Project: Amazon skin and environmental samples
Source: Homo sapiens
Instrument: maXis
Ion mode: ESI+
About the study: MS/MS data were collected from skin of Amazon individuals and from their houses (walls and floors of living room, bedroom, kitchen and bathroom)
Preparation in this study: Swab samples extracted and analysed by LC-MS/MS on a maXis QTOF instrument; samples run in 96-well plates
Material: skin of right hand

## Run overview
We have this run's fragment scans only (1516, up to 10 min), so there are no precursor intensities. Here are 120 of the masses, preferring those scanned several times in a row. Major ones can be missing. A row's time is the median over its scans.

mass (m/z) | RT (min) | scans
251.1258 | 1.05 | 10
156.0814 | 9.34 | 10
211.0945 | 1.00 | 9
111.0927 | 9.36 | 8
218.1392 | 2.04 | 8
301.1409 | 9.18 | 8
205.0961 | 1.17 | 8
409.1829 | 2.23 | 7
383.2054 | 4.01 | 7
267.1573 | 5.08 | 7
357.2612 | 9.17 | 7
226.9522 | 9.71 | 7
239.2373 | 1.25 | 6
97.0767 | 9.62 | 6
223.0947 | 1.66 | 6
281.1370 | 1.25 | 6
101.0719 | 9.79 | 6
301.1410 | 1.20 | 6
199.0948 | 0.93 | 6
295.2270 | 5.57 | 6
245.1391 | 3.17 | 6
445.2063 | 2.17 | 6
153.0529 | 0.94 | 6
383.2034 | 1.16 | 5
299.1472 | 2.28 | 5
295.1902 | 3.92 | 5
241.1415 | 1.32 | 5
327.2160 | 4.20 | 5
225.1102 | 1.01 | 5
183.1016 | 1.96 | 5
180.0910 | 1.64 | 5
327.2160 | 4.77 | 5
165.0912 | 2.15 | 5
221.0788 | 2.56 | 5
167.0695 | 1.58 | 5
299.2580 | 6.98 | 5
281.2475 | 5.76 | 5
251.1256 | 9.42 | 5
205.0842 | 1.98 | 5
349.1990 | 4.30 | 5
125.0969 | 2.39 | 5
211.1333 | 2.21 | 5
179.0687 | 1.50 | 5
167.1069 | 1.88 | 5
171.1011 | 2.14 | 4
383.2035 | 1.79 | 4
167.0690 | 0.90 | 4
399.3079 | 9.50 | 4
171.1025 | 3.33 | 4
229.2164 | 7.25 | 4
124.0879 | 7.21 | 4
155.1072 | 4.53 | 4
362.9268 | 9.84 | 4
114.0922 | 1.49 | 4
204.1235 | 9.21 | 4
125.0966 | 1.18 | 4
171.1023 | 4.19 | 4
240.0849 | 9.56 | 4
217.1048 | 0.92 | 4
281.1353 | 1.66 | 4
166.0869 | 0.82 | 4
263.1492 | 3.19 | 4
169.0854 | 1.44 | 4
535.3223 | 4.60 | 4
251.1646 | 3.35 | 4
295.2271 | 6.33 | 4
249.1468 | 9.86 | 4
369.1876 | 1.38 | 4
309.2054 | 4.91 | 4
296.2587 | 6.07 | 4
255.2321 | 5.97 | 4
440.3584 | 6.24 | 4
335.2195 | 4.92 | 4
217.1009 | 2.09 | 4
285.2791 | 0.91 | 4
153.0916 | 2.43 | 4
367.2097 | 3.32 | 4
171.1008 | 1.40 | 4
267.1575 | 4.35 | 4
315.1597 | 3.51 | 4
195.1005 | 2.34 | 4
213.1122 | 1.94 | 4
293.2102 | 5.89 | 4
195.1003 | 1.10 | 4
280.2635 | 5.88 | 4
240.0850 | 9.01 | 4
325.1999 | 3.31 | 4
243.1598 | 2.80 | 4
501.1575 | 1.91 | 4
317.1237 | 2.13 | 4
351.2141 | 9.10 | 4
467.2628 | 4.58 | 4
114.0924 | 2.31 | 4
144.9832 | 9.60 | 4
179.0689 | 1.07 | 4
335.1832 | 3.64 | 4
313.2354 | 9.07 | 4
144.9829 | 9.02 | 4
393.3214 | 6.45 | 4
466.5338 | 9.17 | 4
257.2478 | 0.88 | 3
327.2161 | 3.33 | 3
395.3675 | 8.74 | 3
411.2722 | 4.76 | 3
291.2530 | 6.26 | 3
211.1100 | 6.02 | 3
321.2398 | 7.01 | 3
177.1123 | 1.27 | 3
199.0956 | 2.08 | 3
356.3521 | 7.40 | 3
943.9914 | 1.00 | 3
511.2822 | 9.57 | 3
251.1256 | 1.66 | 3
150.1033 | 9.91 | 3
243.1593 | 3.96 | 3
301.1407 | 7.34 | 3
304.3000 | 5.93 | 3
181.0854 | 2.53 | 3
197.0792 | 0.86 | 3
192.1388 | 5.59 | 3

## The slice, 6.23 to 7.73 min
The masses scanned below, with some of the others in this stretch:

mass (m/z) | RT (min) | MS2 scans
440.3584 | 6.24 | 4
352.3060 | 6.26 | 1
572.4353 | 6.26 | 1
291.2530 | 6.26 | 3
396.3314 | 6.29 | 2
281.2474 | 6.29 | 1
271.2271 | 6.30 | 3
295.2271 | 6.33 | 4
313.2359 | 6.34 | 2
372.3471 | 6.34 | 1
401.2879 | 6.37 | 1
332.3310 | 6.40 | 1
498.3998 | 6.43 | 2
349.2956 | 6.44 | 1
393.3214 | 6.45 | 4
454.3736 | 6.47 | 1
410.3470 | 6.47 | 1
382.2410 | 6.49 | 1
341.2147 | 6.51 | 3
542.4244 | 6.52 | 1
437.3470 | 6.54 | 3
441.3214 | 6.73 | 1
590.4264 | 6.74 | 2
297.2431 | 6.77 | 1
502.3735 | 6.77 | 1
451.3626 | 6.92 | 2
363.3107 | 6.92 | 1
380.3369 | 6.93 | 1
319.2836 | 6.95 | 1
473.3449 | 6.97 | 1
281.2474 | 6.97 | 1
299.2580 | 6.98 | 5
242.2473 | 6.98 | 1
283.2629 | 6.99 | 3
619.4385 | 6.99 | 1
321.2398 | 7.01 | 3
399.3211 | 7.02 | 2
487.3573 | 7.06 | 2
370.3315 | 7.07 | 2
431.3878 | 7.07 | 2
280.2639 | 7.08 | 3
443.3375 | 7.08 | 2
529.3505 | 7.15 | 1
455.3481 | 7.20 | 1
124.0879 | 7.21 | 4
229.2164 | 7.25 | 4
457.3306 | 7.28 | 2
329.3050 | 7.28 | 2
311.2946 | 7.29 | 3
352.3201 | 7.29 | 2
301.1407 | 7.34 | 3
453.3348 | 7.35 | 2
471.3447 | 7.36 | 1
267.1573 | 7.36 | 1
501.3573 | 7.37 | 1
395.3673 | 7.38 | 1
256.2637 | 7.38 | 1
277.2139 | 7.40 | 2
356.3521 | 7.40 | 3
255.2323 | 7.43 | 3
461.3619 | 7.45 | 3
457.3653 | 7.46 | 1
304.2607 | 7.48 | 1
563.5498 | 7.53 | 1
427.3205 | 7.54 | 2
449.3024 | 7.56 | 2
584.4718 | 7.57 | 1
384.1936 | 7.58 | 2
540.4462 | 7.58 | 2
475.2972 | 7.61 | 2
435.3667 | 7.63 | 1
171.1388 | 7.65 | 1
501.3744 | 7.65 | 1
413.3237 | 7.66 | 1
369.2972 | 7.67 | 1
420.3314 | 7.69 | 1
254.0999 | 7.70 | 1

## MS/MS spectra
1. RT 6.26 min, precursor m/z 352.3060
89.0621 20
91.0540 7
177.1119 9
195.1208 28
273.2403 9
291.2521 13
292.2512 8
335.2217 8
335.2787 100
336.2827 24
Tentative composition C18H42NO5+. Confidence 0.69.
Fragment ions: 335.2787 C18H39O5+ (NH3 lost); 291.2521 C16H35O4+ (C2H7NO lost); 91.0540 C7H7+
Candidates for C18H38O5 [M+NH4]+, with the chance of each: 2-[2-[2-(2-decoxyethoxy)ethoxy]ethoxy]ethanol, CCCCCCCCCCOCCOCCOCCOCCO, p=45%; not listed, p=55%

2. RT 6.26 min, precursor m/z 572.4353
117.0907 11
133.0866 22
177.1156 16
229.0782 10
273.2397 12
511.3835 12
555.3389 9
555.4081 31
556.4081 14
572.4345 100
Tentative composition C28H62NO10+. The call may need more than this one scan.

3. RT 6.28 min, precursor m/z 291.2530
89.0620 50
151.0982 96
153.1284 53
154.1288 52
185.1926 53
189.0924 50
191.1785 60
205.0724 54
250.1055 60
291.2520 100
Composition C16H35O4+; not identified further. A better scan would help confirm this. Much of the strong signal is not assigned to this ion.

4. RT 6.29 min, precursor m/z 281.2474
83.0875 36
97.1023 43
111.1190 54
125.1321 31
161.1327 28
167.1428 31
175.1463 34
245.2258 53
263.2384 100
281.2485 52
Composition C18H33O2+; not identified further. A better scan would help confirm this.

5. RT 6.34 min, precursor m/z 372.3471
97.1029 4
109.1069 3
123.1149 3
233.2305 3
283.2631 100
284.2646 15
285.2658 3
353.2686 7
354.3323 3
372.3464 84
[M]+ of C22H46NO3; a weak lead is 2-hexadecanoyloxyethyl-(2-hydroxyethyl)-dimethylazanium, CCCCCCCCCCCCCCCC(=O)OCC[N+](C)(C)CCO or something close to it. Confidence 0.57.
Fragment ions: 372.3464 C22H46NO3+ precursor; 283.2631 C18H35O2+ (C4H11NO lost)

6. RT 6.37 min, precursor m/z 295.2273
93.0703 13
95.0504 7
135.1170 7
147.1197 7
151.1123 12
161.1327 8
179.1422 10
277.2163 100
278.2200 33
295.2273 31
Composition C18H31O3+; not identified further. Confidence 1.00.
Fragment ions: 295.2273 C18H31O3+ precursor; 277.2163 C18H29O2+ (H2O lost); 179.1422 C12H19O+; 161.1327 C12H17+; 151.1123 C10H15O+; 135.1170 C10H15+; 93.0703 C7H9+

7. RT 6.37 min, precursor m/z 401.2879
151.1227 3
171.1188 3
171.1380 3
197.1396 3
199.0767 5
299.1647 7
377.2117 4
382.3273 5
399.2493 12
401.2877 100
Tentative composition C20H42NaO6+. This ion alone may not settle the call.

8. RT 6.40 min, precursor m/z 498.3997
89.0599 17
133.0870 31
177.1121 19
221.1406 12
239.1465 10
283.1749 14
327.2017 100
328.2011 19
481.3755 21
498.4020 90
Tentative composition C25H56NO8+. Confidence 0.71.
Fragment ions: 498.4020 C25H56NO8+ precursor; 481.3755 C25H53O8+ (NH3 lost); 327.2017 C14H31O8+; 283.1749 C12H27O7+; 221.1406 C13H19NO2+•; 177.1121 C8H17O4+; 89.0599 C4H9O2+

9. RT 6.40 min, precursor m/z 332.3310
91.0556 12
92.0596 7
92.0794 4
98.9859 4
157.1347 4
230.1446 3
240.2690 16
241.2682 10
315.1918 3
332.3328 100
[M]+ of C23H42N; a weak lead is Benzyl-dimethyl-tetradecylammonium, CCCCCCCCCCCCCC[N+](C)(C)Cc1ccccc1 or something close to it.

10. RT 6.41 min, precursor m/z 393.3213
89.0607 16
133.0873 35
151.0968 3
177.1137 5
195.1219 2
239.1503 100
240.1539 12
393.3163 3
Likely formula C21H44O6 ([M+H]+, ion C21H45O6+). Confidence 0.99. Class: Organooxygen compounds.
Fragment ions: 239.1503 C10H23O6+
Candidates for C21H44O6 [M+H]+, with the chance of each: 2-[2-[2-[2-(2-undecoxyethoxy)ethoxy]ethoxy]ethoxy]ethanol, CCCCCCCCCCCOCCOCCOCCOCCOCCO, p=18%; CCCCCCCCCC(C)OCCOCCOCCOCCOCCO, p=12%; not listed, p=70%

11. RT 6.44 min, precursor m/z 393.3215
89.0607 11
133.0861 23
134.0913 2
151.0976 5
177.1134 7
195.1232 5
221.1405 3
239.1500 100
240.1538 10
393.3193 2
Likely formula C21H44O6 ([M+H]+, ion C21H45O6+). Confidence 0.99.
Fragment ions: 393.3193 C21H45O6+ precursor; 239.1500 C10H23O6+; 195.1232 C8H19O5+
Candidates for C21H44O6 [M+H]+, with the chance of each: 2-[2-[2-[2-(2-undecoxyethoxy)ethoxy]ethoxy]ethoxy]ethanol, CCCCCCCCCCCOCCOCCOCCOCCOCCO, p=18%; CCCCCCCCCC(C)OCCOCCOCCOCCOCCO, p=12%; not listed, p=70%

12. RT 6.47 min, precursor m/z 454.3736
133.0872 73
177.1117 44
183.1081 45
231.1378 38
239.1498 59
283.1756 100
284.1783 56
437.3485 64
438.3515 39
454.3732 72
Tentative composition C23H52NO7+. A better scan would help confirm this.

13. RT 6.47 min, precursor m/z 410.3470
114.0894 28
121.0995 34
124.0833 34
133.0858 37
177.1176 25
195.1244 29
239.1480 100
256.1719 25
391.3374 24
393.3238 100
Elutes with scan 10, and the two masses fit one molecule, C21H44O6, as [M+H]+ there and [M+NH4]+ here. The ion is then C21H48NO6+.

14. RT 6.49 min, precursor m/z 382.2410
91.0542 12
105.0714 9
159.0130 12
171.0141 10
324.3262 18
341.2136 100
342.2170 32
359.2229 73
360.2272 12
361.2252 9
Small ions: 91.0542 C7H7+.

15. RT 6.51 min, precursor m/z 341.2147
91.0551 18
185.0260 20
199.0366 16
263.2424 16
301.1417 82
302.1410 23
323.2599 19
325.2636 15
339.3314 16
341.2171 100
Small ions: 91.0551 C7H7+. Commonly read as 91.0551 (benzyl or tropylium), though other structures fit.

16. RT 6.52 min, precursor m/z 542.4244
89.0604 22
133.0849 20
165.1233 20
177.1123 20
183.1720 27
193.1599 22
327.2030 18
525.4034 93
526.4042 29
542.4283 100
Small ions: 165.1233 C6H17N2O3+, 89.0604 C4H9O2+. Commonly read as 89.0604 (polyethylene glycol unit), though other structures fit.

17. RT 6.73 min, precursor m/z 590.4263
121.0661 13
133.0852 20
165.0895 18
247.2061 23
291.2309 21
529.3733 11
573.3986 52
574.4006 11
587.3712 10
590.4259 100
Tentatively CCCCCCCCCc1ccc(OCCOCCOCCOCCOCCOCCOCCOCCO)cc1 (C31H56O9, [M+NH4]+). Confidence 0.69.
Fragment ions: 590.4259 C31H60NO9+ precursor; 573.3986 C31H57O9+ (NH3 lost); 529.3733 C29H53O8+ (C2H7NO lost); 291.2309 C19H31O2+; 247.2061 C17H27O+
Candidates for C31H56O9 [M+NH4]+, with the chance of each: CCCCCCCCCc1ccc(OCCOCCOCCOCCOCCOCCOCCOCCO)cc1, p=69%; not listed, p=31%

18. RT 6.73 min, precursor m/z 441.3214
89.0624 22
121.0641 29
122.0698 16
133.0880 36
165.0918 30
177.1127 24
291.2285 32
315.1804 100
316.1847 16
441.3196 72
Tentative composition C25H45O6+. Confidence 0.57.
Fragment ions: 441.3196 C25H45O6+ precursor; 315.1804 C16H27O6+; 165.0918 C10H13O2+; 121.0641 C8H9O+
Candidates for C25H44O6 [M+H]+, with the chance of each: CCCCCCCCCc1ccc(OCCOCCOCCOCCOCCO)cc1, p=38%; CCCCCCCCCc1ccccc1OCCOCCOCCOCCOCCO, p=4%; not listed, p=58%

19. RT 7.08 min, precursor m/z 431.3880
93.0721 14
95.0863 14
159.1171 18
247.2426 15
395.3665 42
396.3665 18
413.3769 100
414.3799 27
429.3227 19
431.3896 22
Composition C29H51O2+; not identified further. Confidence 0.99.
Fragment ions: 431.3896 C29H51O2+ precursor; 413.3769 C29H49O+ (H2O lost); 395.3665 C29H47+ (2 H2O lost); 247.2426 C18H31+; 159.1171 C12H15+; 95.0863 C7H11+

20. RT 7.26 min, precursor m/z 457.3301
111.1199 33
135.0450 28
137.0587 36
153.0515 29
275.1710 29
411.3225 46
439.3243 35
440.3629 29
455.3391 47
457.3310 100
Tentative composition C29H45O4+. A better scan would help confirm this.

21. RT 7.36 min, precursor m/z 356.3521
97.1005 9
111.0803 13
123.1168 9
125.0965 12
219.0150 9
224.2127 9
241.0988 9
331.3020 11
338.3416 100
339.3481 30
Composition C22H46NO2+; not identified further. Confidence 0.97.
Fragment ions: 338.3416 C22H44NO+ (H2O lost); 125.0965 C8H13O+; 123.1168 C9H15+; 111.0803 C7H11O+; 97.1005 C7H13+

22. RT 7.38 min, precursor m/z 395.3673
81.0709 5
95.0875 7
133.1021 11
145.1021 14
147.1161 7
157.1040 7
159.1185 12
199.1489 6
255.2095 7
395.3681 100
Likely formula C29H50O2 ([M+H-2H2O]+, ion C29H47+). Confidence 0.86.
Fragment ions: 395.3681 C29H47+ precursor; 255.2095 C19H27+; 199.1489 C15H19+; 147.1161 C11H15+; 145.1021 C11H13+; 133.1021 C10H13+; 81.0709 C6H9+

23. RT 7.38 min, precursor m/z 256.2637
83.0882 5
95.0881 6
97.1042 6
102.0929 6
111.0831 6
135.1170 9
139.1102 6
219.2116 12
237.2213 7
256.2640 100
Tentative composition C16H34NO+.

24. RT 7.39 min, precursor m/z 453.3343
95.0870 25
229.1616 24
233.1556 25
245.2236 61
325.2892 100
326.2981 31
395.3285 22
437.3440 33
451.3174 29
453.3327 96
Not annotated.

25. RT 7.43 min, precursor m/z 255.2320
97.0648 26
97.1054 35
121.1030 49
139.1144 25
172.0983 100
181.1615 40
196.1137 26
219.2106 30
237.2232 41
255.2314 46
Composition C16H31O2+; not identified further. Much of the strong signal is not assigned to this ion.

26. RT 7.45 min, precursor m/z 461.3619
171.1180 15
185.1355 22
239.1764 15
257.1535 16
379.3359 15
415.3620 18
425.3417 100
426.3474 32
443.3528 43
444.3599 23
Composition C29H49O4+; not identified further. Confidence 0.92.
Fragment ions: 444.3599 C29H48O3+•; 443.3528 C29H47O3+ (H2O lost); 425.3417 C29H45O2+ (2 H2O lost); 379.3359 C28H43+

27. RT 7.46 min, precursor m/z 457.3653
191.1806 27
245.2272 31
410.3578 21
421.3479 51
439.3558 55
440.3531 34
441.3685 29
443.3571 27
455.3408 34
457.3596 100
Neutral losses: H2O to 439.3558.

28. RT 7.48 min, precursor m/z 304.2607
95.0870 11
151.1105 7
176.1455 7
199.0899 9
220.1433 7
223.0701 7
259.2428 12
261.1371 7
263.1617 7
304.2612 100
Composition C18H35NNaO+; not identified further. This ion alone may not settle the call.

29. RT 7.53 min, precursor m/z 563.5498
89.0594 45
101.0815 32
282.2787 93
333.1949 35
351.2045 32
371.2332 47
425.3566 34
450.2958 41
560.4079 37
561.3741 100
Tentative composition C36H71N2O2+. A better scan would help confirm this. Much of the strong signal is not assigned to this ion.

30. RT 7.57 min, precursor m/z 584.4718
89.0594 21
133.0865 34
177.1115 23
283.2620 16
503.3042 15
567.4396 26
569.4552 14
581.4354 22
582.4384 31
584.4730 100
Tentative composition C30H66NO9+. A better scan would help confirm this.

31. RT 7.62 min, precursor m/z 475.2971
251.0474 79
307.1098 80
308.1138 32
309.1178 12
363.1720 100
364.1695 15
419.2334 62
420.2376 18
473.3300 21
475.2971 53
Likely formula C28H43O4P ([M+H]+, ion C28H44O4P+). Confidence 0.85.
Fragment ions: 475.2971 C28H44O4P+ precursor; 419.2334 C24H36O4P+ (C4H8 lost); 363.1720 C20H28O4P+; 307.1098 C16H20O4P+; 251.0474 C12H12O4P+

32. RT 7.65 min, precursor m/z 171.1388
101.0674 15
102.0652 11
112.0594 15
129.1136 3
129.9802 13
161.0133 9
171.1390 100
Tentative composition C10H19O2+. A better scan would help confirm this.

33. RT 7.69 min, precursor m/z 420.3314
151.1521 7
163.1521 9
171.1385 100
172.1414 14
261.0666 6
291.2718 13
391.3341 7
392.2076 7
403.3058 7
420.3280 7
Likely Triethylene glycol bis(2-ethylhexanoate), CCCCC(CC)C(=O)OCCOCCOCCOC(=O)C(CC)CCCC or a close isomer (C22H42O6, [M+NH4]+). Confidence 0.74.
Fragment ions: 420.3280 C22H46NO6+ precursor; 403.3058 C22H43O6+ (NH3 lost); 171.1385 C10H19O2+
Candidates for C22H42O6 [M+NH4]+, with the chance of each: Triethylene glycol bis(2-ethylhexanoate), CCCCC(CC)C(=O)OCCOCCOCCOC(=O)C(CC)CCCC, p=43%; 2-[2-(2-octanoyloxyethoxy)ethoxy]ethyl octanoate, CCCCCCCC(=O)OCCOCCOCCOC(=O)CCCCCCC, p=4%; not listed, p=53%

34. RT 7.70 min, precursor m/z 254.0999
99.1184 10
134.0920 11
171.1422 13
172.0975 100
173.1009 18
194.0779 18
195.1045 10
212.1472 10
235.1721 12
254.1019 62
Neutral losses: C2H4O2 to 194.0779. Small ions: 172.0975 C8H14NO3+.

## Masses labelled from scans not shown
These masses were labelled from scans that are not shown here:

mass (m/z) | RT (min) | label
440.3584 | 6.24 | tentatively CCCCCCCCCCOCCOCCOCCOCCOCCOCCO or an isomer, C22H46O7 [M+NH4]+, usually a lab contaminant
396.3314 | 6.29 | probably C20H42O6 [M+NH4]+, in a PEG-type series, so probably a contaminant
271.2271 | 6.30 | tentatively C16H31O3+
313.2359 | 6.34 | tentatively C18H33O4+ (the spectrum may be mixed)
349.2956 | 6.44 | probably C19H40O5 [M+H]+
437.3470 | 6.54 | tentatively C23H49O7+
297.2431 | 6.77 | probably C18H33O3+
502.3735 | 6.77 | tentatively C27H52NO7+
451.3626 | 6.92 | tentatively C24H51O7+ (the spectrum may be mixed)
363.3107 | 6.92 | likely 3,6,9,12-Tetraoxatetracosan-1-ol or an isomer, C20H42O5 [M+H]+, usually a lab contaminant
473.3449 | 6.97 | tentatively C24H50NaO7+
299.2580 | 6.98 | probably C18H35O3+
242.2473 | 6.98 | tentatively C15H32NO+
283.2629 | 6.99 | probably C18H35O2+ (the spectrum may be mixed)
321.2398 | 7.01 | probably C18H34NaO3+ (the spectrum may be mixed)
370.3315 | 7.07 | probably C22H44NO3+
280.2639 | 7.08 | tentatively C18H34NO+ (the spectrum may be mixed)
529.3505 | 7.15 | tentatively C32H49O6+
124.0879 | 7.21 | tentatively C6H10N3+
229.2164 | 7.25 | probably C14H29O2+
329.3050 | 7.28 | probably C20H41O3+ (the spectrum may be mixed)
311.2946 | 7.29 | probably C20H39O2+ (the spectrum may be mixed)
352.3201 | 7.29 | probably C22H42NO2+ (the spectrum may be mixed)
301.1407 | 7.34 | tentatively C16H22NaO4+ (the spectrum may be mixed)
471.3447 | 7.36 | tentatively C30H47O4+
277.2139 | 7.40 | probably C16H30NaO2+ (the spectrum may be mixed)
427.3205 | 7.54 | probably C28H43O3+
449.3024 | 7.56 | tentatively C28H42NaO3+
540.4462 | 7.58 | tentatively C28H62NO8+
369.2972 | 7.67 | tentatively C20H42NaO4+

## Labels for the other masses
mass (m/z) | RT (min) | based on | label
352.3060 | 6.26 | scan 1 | tentatively C18H42NO5+, in a PEG-type series, so probably a contaminant
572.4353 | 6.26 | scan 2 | tentatively C28H62NO10+, in a PEG-type series, so probably a contaminant
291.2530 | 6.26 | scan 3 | probably C16H35O4+ (the spectrum may be mixed)
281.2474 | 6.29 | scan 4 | probably C18H33O2+
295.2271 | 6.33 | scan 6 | C18H31O3+
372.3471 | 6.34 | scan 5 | tentatively 2-hexadecanoyloxyethyl-(2-hydroxyethyl)-dimethylazanium or an isomer, C22H46NO3 [M]+
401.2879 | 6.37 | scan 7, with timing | probably [M+Na]+ of the molecule that gives 396.3314 (C20H42O6), in a PEG-type series, so probably a contaminant
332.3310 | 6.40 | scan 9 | tentatively Benzyl-dimethyl-tetradecylammonium or an isomer, C23H42N [M]+, usually a lab contaminant
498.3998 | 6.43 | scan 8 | tentatively C25H56NO8+, in a PEG-type series, so probably a contaminant
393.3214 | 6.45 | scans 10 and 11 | probably C21H44O6 [M+H]+
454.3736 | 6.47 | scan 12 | tentatively C23H52NO7+, in a PEG-type series, so probably a contaminant
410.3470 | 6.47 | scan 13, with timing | probably [M+NH4]+ of the molecule that gives 393.3214 (C21H44O6)
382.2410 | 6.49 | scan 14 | unknown
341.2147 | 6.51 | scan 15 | unknown
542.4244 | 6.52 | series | likely an ethoxylated polymer, one of a series with steps of C2H4O
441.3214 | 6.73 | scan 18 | tentatively C25H45O6+
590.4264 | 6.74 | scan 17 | tentatively CCCCCCCCCc1ccc(OCCOCCOCCOCCOCCOCCOCCOCCO)cc1, C31H56O9 [M+NH4]+, usually a lab contaminant
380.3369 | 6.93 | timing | probably [M+NH4]+ of the molecule that gives 363.3107 (likely 3,6,9,12-Tetraoxatetracosan-1-ol or an isomer), usually a lab contaminant
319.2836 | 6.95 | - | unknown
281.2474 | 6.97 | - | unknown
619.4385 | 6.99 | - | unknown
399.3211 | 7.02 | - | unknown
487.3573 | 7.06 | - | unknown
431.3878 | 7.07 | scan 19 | C29H51O2+
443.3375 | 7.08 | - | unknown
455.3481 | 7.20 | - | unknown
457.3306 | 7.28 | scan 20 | tentatively C29H45O4+
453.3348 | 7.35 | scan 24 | unknown
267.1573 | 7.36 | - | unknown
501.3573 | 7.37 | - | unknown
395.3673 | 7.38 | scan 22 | probably C29H50O2 [M+H-2H2O]+
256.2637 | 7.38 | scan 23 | tentatively C16H34NO+
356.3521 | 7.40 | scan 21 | C22H46NO2+
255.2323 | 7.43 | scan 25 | probably C16H31O2+ (the spectrum may be mixed)
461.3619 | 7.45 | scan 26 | C29H49O4+
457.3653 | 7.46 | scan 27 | unknown
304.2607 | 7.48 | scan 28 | probably C18H35NNaO+
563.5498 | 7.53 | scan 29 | tentatively C36H71N2O2+ (the spectrum may be mixed)
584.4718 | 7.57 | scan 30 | tentatively C30H66NO9+
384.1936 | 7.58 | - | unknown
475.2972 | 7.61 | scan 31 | probably C28H43O4P [M+H]+
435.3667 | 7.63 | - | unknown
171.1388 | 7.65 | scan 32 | tentatively C10H19O2+
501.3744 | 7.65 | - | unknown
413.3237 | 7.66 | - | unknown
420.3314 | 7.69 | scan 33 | likely Triethylene glycol bis(2-ethylhexanoate) or an isomer, C22H42O6 [M+NH4]+, usually a lab contaminant
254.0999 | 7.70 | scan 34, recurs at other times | unknown (perhaps background, or a peak's tail)

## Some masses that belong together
- At 6.29 min, 2 masses probably come from one molecule, C20H42O6, in a PEG-type series, so probably a contaminant: 396.3314 [M+NH4]+ and 401.2879 [M+Na]+.
- At 6.45 min, 2 masses probably come from one molecule, C21H44O6: 393.3214 [M+H]+ and 410.3470 [M+NH4]+.
- At 6.92 min, 2 masses probably come from one molecule, likely 3,6,9,12-Tetraoxatetracosan-1-ol or an isomer (C20H42O5), usually a lab contaminant: 363.3107 [M+H]+ and 380.3369 [M+NH4]+.